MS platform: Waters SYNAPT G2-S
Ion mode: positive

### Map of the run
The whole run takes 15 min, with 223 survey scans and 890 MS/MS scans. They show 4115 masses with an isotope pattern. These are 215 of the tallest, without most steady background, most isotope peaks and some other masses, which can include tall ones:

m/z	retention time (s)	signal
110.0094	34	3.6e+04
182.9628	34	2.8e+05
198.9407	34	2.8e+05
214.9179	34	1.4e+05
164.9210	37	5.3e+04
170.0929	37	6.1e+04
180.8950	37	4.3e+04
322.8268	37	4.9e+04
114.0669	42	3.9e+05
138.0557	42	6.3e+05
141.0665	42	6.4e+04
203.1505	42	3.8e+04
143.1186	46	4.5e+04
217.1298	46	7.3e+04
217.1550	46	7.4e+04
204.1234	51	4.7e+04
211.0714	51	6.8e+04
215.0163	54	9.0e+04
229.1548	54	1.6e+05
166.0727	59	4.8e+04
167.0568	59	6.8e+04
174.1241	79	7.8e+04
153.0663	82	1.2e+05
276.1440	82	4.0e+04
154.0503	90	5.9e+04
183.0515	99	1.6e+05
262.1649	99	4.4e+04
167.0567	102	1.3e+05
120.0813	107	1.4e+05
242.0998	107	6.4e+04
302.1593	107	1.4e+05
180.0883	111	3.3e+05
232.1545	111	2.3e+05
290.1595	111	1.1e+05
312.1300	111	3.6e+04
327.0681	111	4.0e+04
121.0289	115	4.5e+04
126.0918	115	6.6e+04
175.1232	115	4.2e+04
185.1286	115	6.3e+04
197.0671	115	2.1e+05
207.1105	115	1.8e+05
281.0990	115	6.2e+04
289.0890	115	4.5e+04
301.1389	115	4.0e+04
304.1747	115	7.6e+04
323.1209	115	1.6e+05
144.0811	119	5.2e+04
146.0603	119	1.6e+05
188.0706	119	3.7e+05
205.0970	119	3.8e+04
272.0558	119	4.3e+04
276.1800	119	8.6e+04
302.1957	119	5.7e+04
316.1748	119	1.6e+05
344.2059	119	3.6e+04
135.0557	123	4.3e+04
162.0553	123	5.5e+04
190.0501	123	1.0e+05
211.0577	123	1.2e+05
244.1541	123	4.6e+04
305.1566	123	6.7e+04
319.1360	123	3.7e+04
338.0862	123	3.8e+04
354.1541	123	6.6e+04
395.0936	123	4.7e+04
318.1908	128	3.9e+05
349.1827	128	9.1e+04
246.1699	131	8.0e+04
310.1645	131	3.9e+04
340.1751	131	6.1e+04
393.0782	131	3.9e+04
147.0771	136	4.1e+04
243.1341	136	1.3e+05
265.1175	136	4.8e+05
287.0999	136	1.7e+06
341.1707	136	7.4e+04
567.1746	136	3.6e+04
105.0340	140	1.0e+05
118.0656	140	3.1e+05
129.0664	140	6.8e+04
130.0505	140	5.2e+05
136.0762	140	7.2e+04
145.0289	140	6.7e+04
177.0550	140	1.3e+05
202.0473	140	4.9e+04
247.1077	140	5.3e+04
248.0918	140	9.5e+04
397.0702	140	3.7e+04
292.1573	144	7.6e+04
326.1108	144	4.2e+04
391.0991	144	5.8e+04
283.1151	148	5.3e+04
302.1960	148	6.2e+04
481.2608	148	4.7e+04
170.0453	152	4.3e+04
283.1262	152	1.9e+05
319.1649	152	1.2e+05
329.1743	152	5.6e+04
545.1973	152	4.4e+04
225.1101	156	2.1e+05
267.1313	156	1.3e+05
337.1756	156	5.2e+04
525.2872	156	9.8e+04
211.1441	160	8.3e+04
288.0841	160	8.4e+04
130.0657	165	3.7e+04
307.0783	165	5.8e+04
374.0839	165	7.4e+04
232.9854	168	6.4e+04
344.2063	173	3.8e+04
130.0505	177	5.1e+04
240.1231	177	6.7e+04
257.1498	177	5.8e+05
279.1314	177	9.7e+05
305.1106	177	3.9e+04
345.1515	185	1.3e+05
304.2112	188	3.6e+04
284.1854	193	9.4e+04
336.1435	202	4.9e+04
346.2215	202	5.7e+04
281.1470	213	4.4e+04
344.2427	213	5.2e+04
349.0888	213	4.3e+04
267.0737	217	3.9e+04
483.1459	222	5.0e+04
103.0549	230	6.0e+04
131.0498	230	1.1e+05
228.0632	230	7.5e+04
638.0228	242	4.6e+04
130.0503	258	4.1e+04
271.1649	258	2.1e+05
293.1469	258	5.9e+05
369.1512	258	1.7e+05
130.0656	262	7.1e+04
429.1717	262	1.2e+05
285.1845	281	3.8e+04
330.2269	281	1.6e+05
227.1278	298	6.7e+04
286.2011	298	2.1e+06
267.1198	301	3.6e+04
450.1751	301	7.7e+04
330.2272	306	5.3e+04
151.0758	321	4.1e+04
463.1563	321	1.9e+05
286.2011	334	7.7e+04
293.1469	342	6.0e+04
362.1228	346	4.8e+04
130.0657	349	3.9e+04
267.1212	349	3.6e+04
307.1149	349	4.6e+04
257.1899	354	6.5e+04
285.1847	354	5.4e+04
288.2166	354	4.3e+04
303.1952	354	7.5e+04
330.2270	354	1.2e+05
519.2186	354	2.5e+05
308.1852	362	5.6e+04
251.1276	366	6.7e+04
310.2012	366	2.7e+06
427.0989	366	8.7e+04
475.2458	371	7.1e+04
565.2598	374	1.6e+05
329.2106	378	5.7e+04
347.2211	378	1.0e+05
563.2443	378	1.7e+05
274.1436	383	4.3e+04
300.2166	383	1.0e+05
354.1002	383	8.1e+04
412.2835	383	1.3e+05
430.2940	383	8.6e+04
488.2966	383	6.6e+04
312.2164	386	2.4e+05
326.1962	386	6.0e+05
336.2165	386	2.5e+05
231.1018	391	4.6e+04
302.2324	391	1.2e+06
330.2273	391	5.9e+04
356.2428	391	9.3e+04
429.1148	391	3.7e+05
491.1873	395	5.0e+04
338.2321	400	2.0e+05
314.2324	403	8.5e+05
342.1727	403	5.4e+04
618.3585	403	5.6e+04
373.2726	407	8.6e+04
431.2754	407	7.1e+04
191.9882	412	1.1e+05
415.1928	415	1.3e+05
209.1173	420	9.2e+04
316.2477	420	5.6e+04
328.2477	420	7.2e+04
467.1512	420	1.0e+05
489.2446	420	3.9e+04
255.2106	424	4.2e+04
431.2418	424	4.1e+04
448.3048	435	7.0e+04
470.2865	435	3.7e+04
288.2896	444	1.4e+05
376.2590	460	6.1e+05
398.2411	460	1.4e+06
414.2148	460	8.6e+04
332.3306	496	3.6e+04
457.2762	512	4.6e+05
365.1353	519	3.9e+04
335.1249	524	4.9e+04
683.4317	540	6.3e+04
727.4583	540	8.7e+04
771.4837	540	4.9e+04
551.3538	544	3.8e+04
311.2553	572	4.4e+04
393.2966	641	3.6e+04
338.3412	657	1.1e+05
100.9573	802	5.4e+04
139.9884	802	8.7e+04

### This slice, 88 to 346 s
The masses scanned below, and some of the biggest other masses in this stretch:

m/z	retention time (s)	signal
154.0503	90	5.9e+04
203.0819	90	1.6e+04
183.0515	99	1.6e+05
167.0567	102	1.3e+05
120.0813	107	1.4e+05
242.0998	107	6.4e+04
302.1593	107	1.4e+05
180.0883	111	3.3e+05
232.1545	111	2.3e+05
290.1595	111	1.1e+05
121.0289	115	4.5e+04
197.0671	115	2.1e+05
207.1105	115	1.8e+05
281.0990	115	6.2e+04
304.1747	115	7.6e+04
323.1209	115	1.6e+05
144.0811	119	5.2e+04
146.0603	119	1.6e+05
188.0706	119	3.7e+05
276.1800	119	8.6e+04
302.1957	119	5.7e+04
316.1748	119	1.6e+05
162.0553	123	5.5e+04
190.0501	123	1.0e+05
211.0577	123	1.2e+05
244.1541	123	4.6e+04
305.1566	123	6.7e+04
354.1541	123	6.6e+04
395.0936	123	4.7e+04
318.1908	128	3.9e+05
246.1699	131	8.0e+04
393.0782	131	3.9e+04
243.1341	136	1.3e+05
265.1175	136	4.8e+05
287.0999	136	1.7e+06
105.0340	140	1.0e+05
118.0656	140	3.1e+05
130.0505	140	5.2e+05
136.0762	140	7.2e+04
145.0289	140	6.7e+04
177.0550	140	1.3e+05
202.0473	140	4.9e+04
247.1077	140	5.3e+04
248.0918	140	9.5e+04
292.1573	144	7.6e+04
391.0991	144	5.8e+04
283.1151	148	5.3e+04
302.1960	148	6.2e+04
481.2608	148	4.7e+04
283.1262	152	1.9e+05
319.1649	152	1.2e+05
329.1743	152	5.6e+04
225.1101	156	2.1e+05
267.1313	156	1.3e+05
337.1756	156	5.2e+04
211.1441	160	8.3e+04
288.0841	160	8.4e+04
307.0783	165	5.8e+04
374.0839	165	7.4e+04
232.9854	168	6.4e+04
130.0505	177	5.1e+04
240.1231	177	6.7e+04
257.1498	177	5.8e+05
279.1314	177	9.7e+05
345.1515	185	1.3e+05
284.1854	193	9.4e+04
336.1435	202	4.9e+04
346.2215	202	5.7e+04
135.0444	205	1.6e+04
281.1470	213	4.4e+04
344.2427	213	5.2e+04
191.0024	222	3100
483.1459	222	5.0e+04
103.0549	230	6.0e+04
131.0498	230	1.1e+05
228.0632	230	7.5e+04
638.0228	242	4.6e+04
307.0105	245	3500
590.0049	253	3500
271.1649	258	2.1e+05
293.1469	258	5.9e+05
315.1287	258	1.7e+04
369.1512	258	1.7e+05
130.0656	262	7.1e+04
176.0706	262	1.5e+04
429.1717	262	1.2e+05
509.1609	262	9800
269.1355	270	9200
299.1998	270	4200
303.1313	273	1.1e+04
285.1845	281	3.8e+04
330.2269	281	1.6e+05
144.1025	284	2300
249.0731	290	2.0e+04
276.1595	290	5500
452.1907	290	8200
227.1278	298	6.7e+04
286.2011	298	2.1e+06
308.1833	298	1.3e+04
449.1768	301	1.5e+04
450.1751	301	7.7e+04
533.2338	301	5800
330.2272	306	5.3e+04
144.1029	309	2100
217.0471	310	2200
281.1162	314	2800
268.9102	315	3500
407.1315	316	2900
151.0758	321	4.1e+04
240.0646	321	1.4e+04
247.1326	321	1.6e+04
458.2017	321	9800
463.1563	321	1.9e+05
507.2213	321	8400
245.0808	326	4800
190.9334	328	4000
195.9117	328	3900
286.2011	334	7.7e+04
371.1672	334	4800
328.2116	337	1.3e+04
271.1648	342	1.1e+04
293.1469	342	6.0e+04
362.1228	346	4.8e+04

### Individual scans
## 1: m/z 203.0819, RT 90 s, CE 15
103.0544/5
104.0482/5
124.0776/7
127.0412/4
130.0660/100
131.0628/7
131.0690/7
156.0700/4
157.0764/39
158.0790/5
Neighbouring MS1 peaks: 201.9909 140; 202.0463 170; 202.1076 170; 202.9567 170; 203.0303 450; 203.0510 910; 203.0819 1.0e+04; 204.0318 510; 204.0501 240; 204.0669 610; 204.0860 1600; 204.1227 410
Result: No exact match. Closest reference: 2-Phenyl-1H-imidazole-4-carboxylic acid, O=C(O)c1cnc(-c2ccccc2)[nH]1 ([M+H]+ 189.0659), shifted by +14.0157 (+CH2). (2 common, 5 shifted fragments) Ion C11H11N2O2+, neutral C11H10N2O2. Treat the relationship as a lead only.
Peaks:
- 157.0764 C10H9N2+ (CH2O2 lost)
- 130.0660 C9H8N+ (C2H3NO2 lost)
- 104.0482 C7H6N+ (C4H5NO2 lost)
- 103.0544 C8H7+

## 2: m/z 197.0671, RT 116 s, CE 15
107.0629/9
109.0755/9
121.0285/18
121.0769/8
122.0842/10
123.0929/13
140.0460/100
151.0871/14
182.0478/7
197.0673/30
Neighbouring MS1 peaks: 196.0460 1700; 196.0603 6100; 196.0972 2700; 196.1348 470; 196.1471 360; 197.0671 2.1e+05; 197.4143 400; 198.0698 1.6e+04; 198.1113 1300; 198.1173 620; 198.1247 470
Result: Likely formula C7H8N4O3 ([M+H]+, ion C7H9N4O3+). (p = 0.96). Likely class: Imidazopyrimidines.
Ranked candidates for C7H8N4O3 [M+H]+:
- 1,7-dimethyluric acid, Cn1c(=O)[nH]c2[nH]c(=O)n(C)c2c1=O 31%
- 1,9-dimethyluric acid, Cn1c(=O)[nH]c2c([nH]c(=O)n2C)c1=O 5%
- not listed 64%
Peaks:
- 197.0673 precursor
- 140.0460 C5H6N3O2+ (C2H3NO lost)
- 109.0755 C6H9N2+ (CN2O3 lost)

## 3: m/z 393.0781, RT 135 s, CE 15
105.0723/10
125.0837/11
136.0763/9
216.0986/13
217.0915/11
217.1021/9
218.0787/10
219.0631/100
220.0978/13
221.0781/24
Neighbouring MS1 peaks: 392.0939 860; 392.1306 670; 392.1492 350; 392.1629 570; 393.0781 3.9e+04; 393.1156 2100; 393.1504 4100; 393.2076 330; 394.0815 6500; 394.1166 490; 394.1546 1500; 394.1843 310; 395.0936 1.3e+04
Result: Formula candidates: C14H21N2O7S2+ 0.21.

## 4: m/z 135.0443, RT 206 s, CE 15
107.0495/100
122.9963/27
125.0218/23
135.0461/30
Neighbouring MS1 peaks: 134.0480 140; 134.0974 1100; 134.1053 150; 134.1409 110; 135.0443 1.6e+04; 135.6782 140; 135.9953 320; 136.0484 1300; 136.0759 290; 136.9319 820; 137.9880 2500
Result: Ion formula C8H7O2+; adduct and structure open. (p = 0.95).
Ranked candidates for C8H6O2 [M+H]+:
- Phthalaldehyde, O=Cc1ccccc1C=O 32%
- not listed 68%
Peaks:
- 107.0495 C7H7O+ (CO lost)

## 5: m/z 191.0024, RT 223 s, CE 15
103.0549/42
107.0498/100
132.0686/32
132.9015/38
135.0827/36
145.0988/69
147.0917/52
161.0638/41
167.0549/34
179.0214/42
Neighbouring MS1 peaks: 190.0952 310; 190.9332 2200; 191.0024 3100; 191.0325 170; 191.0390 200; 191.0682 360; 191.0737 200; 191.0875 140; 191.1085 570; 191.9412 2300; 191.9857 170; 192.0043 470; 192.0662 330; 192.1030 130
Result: No annotation. The spectrum may be mixed.

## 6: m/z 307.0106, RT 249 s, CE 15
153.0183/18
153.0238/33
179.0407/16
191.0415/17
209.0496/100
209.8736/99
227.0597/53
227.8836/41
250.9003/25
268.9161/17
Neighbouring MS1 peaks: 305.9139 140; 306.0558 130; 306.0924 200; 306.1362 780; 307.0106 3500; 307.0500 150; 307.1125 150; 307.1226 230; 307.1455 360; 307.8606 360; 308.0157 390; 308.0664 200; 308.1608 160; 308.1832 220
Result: Unknown.

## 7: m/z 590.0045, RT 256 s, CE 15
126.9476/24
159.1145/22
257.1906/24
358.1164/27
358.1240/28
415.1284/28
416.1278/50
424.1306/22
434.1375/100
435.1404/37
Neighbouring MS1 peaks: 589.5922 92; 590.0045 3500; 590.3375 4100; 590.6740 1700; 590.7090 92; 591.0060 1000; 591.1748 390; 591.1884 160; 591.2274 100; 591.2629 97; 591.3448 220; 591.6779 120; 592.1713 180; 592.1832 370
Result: Unassigned. The spectrum may be mixed.

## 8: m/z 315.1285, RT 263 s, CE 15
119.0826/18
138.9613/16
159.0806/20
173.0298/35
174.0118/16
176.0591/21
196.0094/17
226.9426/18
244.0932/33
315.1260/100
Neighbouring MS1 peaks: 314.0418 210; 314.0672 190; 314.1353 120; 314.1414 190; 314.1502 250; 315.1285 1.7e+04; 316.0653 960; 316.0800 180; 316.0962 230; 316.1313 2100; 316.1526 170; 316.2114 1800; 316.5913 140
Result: Unknown.

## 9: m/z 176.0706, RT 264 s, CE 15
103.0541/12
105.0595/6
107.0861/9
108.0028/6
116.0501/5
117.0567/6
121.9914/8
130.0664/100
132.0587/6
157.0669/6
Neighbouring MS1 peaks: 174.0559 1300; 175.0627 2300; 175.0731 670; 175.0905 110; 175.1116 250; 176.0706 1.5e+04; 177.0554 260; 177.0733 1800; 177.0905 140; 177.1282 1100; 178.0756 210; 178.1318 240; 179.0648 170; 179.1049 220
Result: Likely formula C10H9NO2 ([M+H]+, ion C10H10NO2+). This scan alone may not settle the call. (p = 0.79).
Ranked candidates for C10H9NO2 [M+H]+:
- Indole-3-acetic acid, O=C(O)Cc1c[nH]c2ccccc12 13%
- not listed 87%
Peaks:
- 130.0664 C9H8N+ (CH2O2 lost)
- 116.0501 C8H6N+ (C2H4O2 lost)
- 103.0541 C8H7+ (C2H3NO2 lost)

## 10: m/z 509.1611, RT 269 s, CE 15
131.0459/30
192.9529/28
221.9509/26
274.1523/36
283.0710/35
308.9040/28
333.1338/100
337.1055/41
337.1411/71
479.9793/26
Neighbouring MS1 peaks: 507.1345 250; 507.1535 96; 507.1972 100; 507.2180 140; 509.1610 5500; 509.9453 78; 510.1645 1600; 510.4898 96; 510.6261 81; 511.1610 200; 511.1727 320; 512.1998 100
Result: Ion formula probably C22H30NaO12+. This scan alone may not settle the call. (p = 0.72).
Peaks:
- 337.1055 C20H17O5+
- 131.0459 C7H8NaO+

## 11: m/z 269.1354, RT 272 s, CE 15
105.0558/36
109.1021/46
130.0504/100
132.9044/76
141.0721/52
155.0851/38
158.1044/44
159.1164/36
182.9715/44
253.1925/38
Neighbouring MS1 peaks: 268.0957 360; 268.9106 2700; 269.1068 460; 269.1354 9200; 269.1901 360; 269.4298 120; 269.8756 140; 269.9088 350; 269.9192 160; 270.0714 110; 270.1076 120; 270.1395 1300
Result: Fragments with one fitting formula: 109.1021 C8H13+.

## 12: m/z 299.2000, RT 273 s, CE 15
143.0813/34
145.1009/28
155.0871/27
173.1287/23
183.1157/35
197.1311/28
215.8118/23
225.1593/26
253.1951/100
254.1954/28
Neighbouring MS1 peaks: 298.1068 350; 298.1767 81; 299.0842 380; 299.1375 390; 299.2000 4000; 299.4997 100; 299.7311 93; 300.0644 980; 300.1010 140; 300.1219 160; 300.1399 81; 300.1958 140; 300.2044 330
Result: Ion formula C20H27O2+; adduct and structure open. (p = 0.97).
Peaks:
- 253.1951 C19H25+ (CH2O2 lost)
- 197.1311 C15H17+
- 183.1157 C14H15+
- 155.0871 C12H11+
- 145.1009 C11H13+

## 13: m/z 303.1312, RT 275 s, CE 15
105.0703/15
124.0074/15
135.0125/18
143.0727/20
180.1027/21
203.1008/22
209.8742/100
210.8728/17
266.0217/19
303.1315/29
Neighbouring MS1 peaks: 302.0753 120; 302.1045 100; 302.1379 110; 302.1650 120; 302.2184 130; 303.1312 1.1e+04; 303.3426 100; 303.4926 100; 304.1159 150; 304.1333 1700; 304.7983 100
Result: Ion formula probably C14H20N2NaO4+. Another ion of the same compound would help confirm this. Some main peaks are unassigned, so the spectrum may be mixed.

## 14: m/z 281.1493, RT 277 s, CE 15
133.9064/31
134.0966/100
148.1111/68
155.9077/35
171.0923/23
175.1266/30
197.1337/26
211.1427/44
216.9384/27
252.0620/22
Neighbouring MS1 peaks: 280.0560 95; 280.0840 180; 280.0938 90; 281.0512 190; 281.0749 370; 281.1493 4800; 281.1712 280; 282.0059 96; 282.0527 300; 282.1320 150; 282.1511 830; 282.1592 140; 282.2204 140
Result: Ion formula probably C14H21N2O4+. This scan alone may not settle the call. Some main peaks are unassigned, so the spectrum may be mixed.

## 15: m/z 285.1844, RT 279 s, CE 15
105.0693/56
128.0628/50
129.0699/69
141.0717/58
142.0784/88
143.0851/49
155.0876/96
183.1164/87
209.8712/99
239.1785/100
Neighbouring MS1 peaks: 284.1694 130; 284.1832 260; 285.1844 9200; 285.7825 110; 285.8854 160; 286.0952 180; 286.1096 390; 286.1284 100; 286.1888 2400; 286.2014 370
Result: Ion formula C19H25O2+; adduct and structure open.

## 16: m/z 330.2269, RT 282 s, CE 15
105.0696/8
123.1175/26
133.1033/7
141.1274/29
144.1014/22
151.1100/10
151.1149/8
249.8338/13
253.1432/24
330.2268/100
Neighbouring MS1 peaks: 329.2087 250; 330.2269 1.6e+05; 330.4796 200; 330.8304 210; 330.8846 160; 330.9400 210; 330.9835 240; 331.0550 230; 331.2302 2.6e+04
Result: Ion formula probably C17H32NO5+. (p = 0.60).
Peaks:
- 330.2268 precursor
- 253.1432 C14H21O4+
- 144.1014 C7H14NO2+
- 141.1274 C9H17O+
- 123.1175 C9H15+
- 105.0696 C8H9+

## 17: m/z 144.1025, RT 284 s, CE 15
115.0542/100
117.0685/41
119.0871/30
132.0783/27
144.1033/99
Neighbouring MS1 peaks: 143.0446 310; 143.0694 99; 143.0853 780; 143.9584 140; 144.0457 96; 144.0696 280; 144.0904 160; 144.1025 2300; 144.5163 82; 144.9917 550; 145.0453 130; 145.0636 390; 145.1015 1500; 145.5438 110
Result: Ion formula probably C7H14NO2+. Some main peaks are unassigned, so the spectrum may be mixed.

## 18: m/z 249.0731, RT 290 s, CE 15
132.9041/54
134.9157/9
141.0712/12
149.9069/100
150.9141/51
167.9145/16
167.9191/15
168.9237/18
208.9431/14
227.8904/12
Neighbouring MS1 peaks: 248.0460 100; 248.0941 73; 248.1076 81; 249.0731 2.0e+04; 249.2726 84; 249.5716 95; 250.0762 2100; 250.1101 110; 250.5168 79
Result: Unassigned.

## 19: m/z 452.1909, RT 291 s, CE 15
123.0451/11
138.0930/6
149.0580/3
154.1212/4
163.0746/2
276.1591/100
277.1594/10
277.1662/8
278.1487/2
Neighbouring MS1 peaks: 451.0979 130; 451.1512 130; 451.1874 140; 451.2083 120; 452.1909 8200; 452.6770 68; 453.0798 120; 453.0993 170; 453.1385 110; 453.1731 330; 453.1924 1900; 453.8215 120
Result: Likely formula C22H29NO9 ([M+H]+, ion C22H30NO9+). (p = 0.75). Likely class: Organooxygen compounds.
Peaks:
- 277.1662 C13H25O6+
- 276.1591 C16H22NO3+
- 123.0451 C7H7O2+

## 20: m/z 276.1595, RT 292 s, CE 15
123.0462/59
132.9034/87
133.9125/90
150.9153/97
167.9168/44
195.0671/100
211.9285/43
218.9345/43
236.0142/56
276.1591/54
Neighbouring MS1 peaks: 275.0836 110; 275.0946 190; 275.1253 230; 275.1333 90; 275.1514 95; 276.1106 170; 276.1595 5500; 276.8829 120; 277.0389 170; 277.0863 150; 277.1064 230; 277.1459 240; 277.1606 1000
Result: Elutes with scan 19, whose fragments include this mass, so it may be a piece formed before the scan. Going by this scan only: Ion formula probably C16H22NO3+. Some main peaks are unassigned, so the spectrum may be mixed.

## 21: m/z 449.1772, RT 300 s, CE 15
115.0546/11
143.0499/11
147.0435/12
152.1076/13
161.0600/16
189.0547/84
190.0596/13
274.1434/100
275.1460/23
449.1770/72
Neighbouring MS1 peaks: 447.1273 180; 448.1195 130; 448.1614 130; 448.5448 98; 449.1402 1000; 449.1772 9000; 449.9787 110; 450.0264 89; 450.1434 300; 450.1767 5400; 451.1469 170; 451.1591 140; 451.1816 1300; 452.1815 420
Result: Fragments with one fitting formula: 115.0546 C9H7+.

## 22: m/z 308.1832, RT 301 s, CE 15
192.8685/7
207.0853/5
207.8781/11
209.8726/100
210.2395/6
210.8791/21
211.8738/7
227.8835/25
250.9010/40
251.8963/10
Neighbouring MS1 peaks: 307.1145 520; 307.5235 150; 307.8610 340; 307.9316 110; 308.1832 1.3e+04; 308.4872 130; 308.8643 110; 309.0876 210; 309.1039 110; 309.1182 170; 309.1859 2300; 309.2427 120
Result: Ion formula C15H27NNaO4+; adduct and structure open. Another ion of the same compound would help confirm this. Some main peaks are unassigned, so the spectrum may be mixed.

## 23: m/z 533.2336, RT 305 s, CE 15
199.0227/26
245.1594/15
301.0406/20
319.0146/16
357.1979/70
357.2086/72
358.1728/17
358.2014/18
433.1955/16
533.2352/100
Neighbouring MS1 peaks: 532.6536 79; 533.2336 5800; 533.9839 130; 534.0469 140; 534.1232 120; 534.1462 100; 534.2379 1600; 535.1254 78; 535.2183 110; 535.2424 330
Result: Ion formula probably C26H38NaO10+. This scan alone may not settle the call.

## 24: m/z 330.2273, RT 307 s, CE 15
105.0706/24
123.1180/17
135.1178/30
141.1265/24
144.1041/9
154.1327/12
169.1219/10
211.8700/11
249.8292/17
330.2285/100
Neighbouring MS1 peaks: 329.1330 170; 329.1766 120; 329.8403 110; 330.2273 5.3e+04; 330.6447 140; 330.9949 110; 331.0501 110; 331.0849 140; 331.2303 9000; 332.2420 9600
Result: Ion formula probably C17H32NO5+.

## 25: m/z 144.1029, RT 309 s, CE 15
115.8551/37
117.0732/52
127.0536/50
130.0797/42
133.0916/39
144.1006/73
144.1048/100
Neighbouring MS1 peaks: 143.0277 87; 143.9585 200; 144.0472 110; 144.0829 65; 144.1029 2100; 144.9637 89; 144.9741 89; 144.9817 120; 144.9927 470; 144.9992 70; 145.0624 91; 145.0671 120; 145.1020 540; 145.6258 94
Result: Ion formula probably C7H14NO2+. This scan alone may not settle the call. Some main peaks are unassigned, so the spectrum may be mixed.

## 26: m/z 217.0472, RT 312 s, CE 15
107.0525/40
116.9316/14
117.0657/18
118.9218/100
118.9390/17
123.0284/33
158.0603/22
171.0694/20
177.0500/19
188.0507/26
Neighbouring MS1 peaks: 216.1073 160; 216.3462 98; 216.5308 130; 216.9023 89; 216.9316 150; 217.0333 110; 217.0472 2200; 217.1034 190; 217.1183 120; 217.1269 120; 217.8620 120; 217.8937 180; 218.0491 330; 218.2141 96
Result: Ion formula probably C10H10NaO4+. Another ion of the same compound would help confirm this. Some main peaks are unassigned, so the spectrum may be mixed. The spectrum may be mixed.

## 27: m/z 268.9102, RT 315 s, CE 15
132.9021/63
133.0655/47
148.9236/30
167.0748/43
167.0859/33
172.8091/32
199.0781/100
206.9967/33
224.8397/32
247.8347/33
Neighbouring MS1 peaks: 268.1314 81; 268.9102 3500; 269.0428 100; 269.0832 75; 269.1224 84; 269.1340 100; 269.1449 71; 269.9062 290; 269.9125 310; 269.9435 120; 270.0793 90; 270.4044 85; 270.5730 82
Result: Not annotated.

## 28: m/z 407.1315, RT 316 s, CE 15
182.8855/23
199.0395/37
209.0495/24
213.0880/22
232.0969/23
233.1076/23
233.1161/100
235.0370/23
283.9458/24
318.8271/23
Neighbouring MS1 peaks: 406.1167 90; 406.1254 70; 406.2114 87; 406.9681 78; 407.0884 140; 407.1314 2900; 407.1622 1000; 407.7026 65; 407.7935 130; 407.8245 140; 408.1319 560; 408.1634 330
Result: Formula candidates: C14H24N4O8P+ 0.08.

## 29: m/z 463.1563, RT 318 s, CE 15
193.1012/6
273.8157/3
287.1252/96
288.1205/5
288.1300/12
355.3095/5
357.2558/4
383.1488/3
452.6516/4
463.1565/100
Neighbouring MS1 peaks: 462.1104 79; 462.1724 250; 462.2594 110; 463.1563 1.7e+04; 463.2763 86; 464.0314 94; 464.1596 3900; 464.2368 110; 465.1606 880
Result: Ion formula probably C21H28NaO10+. (p = 0.70).
Peaks:
- 463.1565 precursor
- 287.1252 C15H20NaO4+
- 193.1012 C15H13+

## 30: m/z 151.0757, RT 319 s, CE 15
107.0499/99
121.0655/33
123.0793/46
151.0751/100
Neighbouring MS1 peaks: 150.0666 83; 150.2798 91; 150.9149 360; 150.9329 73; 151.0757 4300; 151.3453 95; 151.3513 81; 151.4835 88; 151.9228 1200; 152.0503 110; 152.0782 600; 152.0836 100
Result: Likely formula C9H10O2 ([M+H]+, ion C9H11O2+). (p = 0.73).
Ranked candidates for C9H10O2 [M+H]+:
- 2-(2-Furanyl)-3-methyl-2-butenal, CC(C)=C(C=O)c1ccco1 15%
- 4-Hydroxyphenylacetone, CC(=O)Cc1ccc(O)cc1 5%
- spiro[1,3-dioxolane-2,7'-bicyclo[4.1.0]hepta-2,4-diene], C1=CC2C(C=C1)C21OCCO1 3%
- not listed 77%
Peaks:
- 151.0751 precursor
- 123.0793 C8H11O+ (CO lost)
- 121.0655 C8H9O+ (CH2O lost)
- 107.0499 C7H7O+ (C2H4O lost)

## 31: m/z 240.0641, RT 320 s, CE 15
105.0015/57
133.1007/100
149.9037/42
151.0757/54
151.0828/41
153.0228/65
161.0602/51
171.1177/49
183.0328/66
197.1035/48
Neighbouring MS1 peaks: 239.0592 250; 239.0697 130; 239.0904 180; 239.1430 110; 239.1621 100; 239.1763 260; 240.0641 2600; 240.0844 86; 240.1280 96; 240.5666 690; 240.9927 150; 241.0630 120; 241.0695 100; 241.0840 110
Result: No annotation.

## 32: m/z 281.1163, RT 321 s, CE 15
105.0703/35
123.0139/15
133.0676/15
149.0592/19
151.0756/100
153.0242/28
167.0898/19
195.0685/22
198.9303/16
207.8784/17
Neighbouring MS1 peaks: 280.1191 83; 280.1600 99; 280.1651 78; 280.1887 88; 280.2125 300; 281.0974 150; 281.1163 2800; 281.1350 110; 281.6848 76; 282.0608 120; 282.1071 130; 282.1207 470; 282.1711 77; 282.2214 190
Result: Ion formula probably C18H17O3+. This scan alone may not settle the call. Some main peaks are unassigned, so the spectrum may be mixed.

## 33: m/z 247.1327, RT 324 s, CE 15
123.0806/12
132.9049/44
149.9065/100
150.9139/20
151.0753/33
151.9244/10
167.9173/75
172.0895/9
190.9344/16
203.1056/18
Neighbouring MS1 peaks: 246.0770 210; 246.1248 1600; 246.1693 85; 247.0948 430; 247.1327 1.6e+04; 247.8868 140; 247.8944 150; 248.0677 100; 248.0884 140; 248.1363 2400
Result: Ion formula probably C15H19O3+. Some main peaks are unassigned, so the spectrum may be mixed.

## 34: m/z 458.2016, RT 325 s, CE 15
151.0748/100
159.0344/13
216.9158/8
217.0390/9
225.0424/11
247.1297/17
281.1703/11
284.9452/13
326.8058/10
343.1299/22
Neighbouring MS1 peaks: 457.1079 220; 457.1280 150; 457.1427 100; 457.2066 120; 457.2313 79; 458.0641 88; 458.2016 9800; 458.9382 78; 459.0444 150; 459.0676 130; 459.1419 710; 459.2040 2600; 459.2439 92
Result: Likely formula C21H28O10 ([M+NH4]+, ion C21H32NO10+). (p = 0.93). Likely class: Organooxygen compounds. This scan alone may not settle the call.
Ranked candidates for C21H28O10 [M+NH4]+:
- gamma-CEHC glucuronide, Cc1c(OC2OC(C(=O)O)C(O)C(O)C2O)cc2c(c1C)OC(C)(CCC(=O)O)CC2 40%
- not listed 60%
Peaks:
- 151.0748 C9H11O2+

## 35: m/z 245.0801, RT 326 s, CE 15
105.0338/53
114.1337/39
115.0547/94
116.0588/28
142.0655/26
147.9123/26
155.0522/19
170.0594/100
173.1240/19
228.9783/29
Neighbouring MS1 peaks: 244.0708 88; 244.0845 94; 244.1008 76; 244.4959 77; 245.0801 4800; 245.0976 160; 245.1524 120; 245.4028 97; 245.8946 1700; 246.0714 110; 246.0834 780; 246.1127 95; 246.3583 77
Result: Fragments with one fitting formula: 142.0655 C10H8N+, 115.0547 C9H7+.

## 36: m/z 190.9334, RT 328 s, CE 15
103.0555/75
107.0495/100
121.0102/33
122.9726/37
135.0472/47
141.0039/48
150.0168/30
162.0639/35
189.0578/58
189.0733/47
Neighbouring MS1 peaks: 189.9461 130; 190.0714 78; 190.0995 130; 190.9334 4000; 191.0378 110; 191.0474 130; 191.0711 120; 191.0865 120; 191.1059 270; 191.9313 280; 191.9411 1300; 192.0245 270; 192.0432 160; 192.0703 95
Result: Not annotated.

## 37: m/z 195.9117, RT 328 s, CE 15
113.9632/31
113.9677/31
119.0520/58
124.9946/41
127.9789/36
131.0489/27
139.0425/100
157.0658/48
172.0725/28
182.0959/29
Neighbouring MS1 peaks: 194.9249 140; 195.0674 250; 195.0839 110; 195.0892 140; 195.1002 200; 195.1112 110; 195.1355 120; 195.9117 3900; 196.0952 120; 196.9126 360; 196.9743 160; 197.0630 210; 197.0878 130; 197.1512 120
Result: Not annotated.

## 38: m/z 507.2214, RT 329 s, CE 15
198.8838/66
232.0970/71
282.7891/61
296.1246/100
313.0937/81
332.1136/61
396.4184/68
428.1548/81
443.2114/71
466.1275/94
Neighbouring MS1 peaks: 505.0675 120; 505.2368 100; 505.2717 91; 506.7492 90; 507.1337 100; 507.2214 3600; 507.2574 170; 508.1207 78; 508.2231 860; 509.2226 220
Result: Ion formula probably C26H35O10+. Another ion of the same compound would help confirm this. Some main peaks are unassigned, so the spectrum may be mixed.

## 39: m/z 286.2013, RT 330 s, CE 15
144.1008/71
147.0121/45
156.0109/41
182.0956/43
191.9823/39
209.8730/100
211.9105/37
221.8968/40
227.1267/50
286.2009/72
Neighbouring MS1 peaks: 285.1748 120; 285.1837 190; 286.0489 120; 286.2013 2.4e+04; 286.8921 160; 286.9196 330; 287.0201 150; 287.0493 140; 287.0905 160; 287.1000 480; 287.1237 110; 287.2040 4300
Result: Ion formula probably C15H28NO4+. This scan alone may not settle the call. Some main peaks are unassigned, so the spectrum may be mixed.

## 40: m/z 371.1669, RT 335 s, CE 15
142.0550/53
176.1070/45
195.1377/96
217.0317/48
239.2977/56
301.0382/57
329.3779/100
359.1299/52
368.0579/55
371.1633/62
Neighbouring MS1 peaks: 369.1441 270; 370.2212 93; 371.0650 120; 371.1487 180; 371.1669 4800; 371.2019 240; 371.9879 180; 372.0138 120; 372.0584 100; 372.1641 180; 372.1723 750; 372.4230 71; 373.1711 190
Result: Ion formula probably C16H28NaO8+. This scan alone may not settle the call. Some main peaks are unassigned, so the spectrum may be mixed.

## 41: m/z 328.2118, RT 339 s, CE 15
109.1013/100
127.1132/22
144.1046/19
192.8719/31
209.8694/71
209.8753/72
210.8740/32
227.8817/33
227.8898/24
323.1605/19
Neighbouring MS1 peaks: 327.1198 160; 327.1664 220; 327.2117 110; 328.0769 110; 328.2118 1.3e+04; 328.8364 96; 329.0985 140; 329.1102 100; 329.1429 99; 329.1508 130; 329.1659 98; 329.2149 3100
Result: Ion formula probably C17H30NO5+. Another ion of the same compound would help confirm this. Some main peaks are unassigned, so the spectrum may be mixed.

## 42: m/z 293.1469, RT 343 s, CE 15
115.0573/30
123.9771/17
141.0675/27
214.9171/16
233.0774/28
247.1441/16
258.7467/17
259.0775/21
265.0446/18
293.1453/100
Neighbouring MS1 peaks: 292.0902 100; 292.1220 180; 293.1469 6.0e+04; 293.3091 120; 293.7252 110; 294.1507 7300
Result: Ion formula C13H22N2NaO4+; adduct and structure open. This scan alone may not settle the call. Some main peaks are unassigned, so the spectrum may be mixed.

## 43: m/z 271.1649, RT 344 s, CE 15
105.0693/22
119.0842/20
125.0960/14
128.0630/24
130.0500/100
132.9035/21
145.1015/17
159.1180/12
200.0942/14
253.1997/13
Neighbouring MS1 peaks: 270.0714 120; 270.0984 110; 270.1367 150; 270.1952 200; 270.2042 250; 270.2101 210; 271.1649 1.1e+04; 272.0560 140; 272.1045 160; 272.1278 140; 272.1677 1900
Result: Likely formula C13H22N2O4 ([M+H]+, ion C13H23N2O4+). (p = 0.72). Likely class: Carboxylic acids and derivatives. This scan alone may not settle the call.
Peaks:
- 159.1180 C12H15+
- 145.1015 C11H13+
- 130.0500 C5H8NO3+
- 125.0960 C8H13O+
- 119.0842 C9H11+
- 105.0693 C8H9+

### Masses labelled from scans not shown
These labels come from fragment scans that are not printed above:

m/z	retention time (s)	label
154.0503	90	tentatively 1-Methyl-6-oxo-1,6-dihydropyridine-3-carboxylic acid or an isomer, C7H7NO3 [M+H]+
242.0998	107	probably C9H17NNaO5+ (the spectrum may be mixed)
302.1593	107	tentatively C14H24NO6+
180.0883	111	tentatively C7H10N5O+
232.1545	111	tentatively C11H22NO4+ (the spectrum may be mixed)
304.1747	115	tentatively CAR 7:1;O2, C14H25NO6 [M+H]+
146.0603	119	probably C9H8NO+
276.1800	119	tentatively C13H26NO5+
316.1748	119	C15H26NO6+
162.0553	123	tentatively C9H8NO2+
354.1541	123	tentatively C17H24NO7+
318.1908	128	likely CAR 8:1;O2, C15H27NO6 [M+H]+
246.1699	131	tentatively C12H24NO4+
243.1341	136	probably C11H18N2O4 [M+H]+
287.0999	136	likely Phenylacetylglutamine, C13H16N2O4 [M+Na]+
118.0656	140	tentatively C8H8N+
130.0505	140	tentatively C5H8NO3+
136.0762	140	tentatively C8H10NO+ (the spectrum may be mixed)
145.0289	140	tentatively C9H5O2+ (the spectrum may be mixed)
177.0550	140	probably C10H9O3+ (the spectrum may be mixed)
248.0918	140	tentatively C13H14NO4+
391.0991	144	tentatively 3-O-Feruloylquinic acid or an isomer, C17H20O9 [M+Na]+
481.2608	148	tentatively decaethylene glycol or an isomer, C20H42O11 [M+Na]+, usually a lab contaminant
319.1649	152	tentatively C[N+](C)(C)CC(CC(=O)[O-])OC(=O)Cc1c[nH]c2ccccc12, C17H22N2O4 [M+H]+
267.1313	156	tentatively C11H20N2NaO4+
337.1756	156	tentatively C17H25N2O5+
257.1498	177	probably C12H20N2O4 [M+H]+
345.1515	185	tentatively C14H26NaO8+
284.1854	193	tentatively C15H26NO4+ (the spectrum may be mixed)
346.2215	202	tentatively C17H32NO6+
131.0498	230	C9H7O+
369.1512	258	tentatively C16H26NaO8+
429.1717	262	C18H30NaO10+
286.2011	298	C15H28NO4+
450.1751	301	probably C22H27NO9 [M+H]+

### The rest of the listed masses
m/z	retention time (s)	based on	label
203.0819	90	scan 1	probably C11H10N2O2 [M+H]+
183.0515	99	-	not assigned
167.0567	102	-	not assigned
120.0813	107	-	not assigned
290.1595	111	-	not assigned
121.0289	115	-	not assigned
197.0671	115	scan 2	probably C7H8N4O3 [M+H]+
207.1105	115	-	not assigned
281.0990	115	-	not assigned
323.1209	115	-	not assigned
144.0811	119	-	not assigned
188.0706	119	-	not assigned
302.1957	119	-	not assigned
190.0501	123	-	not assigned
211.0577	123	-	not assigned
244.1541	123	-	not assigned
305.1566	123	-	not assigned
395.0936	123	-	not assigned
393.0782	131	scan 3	not assigned
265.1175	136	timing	probably [M+H]+ of the molecule that gives 287.0999 (likely Phenylacetylglutamine)
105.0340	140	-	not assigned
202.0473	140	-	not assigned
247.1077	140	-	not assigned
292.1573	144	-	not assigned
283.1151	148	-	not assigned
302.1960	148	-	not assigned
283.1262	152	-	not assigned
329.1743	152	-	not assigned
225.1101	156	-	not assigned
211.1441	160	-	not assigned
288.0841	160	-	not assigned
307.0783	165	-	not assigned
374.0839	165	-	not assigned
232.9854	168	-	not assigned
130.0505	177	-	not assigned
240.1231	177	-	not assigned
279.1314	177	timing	probably [M+Na]+ of the molecule that gives 257.1498 (C12H20N2O4)
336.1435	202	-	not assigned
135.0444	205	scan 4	C8H7O2+
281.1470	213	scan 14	tentatively C14H21N2O4+ (the spectrum may be mixed)
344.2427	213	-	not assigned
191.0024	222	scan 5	not assigned
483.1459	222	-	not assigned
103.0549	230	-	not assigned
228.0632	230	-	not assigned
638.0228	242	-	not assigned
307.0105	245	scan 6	not assigned
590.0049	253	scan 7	not assigned
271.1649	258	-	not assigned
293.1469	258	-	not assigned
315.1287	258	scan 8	not assigned
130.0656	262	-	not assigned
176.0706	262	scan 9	probably C10H9NO2 [M+H]+
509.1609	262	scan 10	tentatively C22H30NaO12+
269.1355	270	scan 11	not assigned
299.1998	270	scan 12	C20H27O2+
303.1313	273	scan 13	tentatively C14H20N2NaO4+ (the spectrum may be mixed)
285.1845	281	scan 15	probably C19H25O2+
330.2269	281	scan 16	tentatively C17H32NO5+
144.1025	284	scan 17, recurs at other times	tentatively C7H14NO2+ (the spectrum may be mixed) (perhaps background, or a peak's tail)
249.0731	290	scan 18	not assigned
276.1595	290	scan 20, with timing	C16H22NO3+, probably an in-source fragment of the molecule that gives 452.1907 (C22H29NO9)
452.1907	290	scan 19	probably C22H29NO9 [M+H]+
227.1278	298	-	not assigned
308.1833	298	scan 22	probably C15H27NNaO4+ (the spectrum may be mixed)
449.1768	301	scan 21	not assigned
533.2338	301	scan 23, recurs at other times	tentatively C26H38NaO10+ (perhaps background, or a peak's tail)
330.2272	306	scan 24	tentatively C17H32NO5+
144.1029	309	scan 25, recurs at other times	tentatively C7H14NO2+ (the spectrum may be mixed) (perhaps background, or a peak's tail)
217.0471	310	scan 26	tentatively C10H10NaO4+ (the spectrum may be mixed)
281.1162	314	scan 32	tentatively C18H17O3+ (the spectrum may be mixed)
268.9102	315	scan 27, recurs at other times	not assigned (perhaps background, or a peak's tail)
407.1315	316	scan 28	not assigned
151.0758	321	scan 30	probably C9H10O2 [M+H]+
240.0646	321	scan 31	not assigned
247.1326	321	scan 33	tentatively C15H19O3+ (the spectrum may be mixed)
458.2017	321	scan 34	probably C21H28O10 [M+NH4]+
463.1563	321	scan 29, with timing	probably [M+Na]+ of the molecule that gives 458.2017 (C21H28O10)
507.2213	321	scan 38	tentatively C26H35O10+ (the spectrum may be mixed)
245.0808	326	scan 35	not assigned
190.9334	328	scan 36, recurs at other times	not assigned (perhaps background, or a peak's tail)
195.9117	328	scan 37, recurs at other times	not assigned (perhaps background, or a peak's tail)
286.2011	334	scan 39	tentatively C15H28NO4+ (the spectrum may be mixed)
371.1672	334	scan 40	tentatively C16H28NaO8+ (the spectrum may be mixed)
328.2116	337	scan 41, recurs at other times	tentatively C17H30NO5+ (the spectrum may be mixed) (perhaps background, or a peak's tail)
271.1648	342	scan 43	probably C13H22N2O4 [M+H]+
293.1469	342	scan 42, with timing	probably [M+Na]+ of the molecule that gives 271.1648 (C13H22N2O4)
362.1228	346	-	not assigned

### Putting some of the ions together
- At 136 s, 2 masses probably come from one molecule, likely Phenylacetylglutamine (C13H16N2O4): 287.0999 [M+Na]+ and 265.1175 [M+H]+.
- At 177 s, 2 masses probably come from one molecule, C12H20N2O4: 257.1498 [M+H]+ and 279.1314 [M+Na]+.
- At 290 s, 2 masses probably come from one molecule, C22H29NO9: 452.1907 [M+H]+ and 276.1595 fragment.
- At 321 s, 2 masses probably come from one molecule, C21H28O10: 458.2017 [M+NH4]+ and 463.1563 [M+Na]+.
- At 342 s, 2 masses probably come from one molecule, C13H22N2O4: 271.1648 [M+H]+ and 293.1469 [M+Na]+.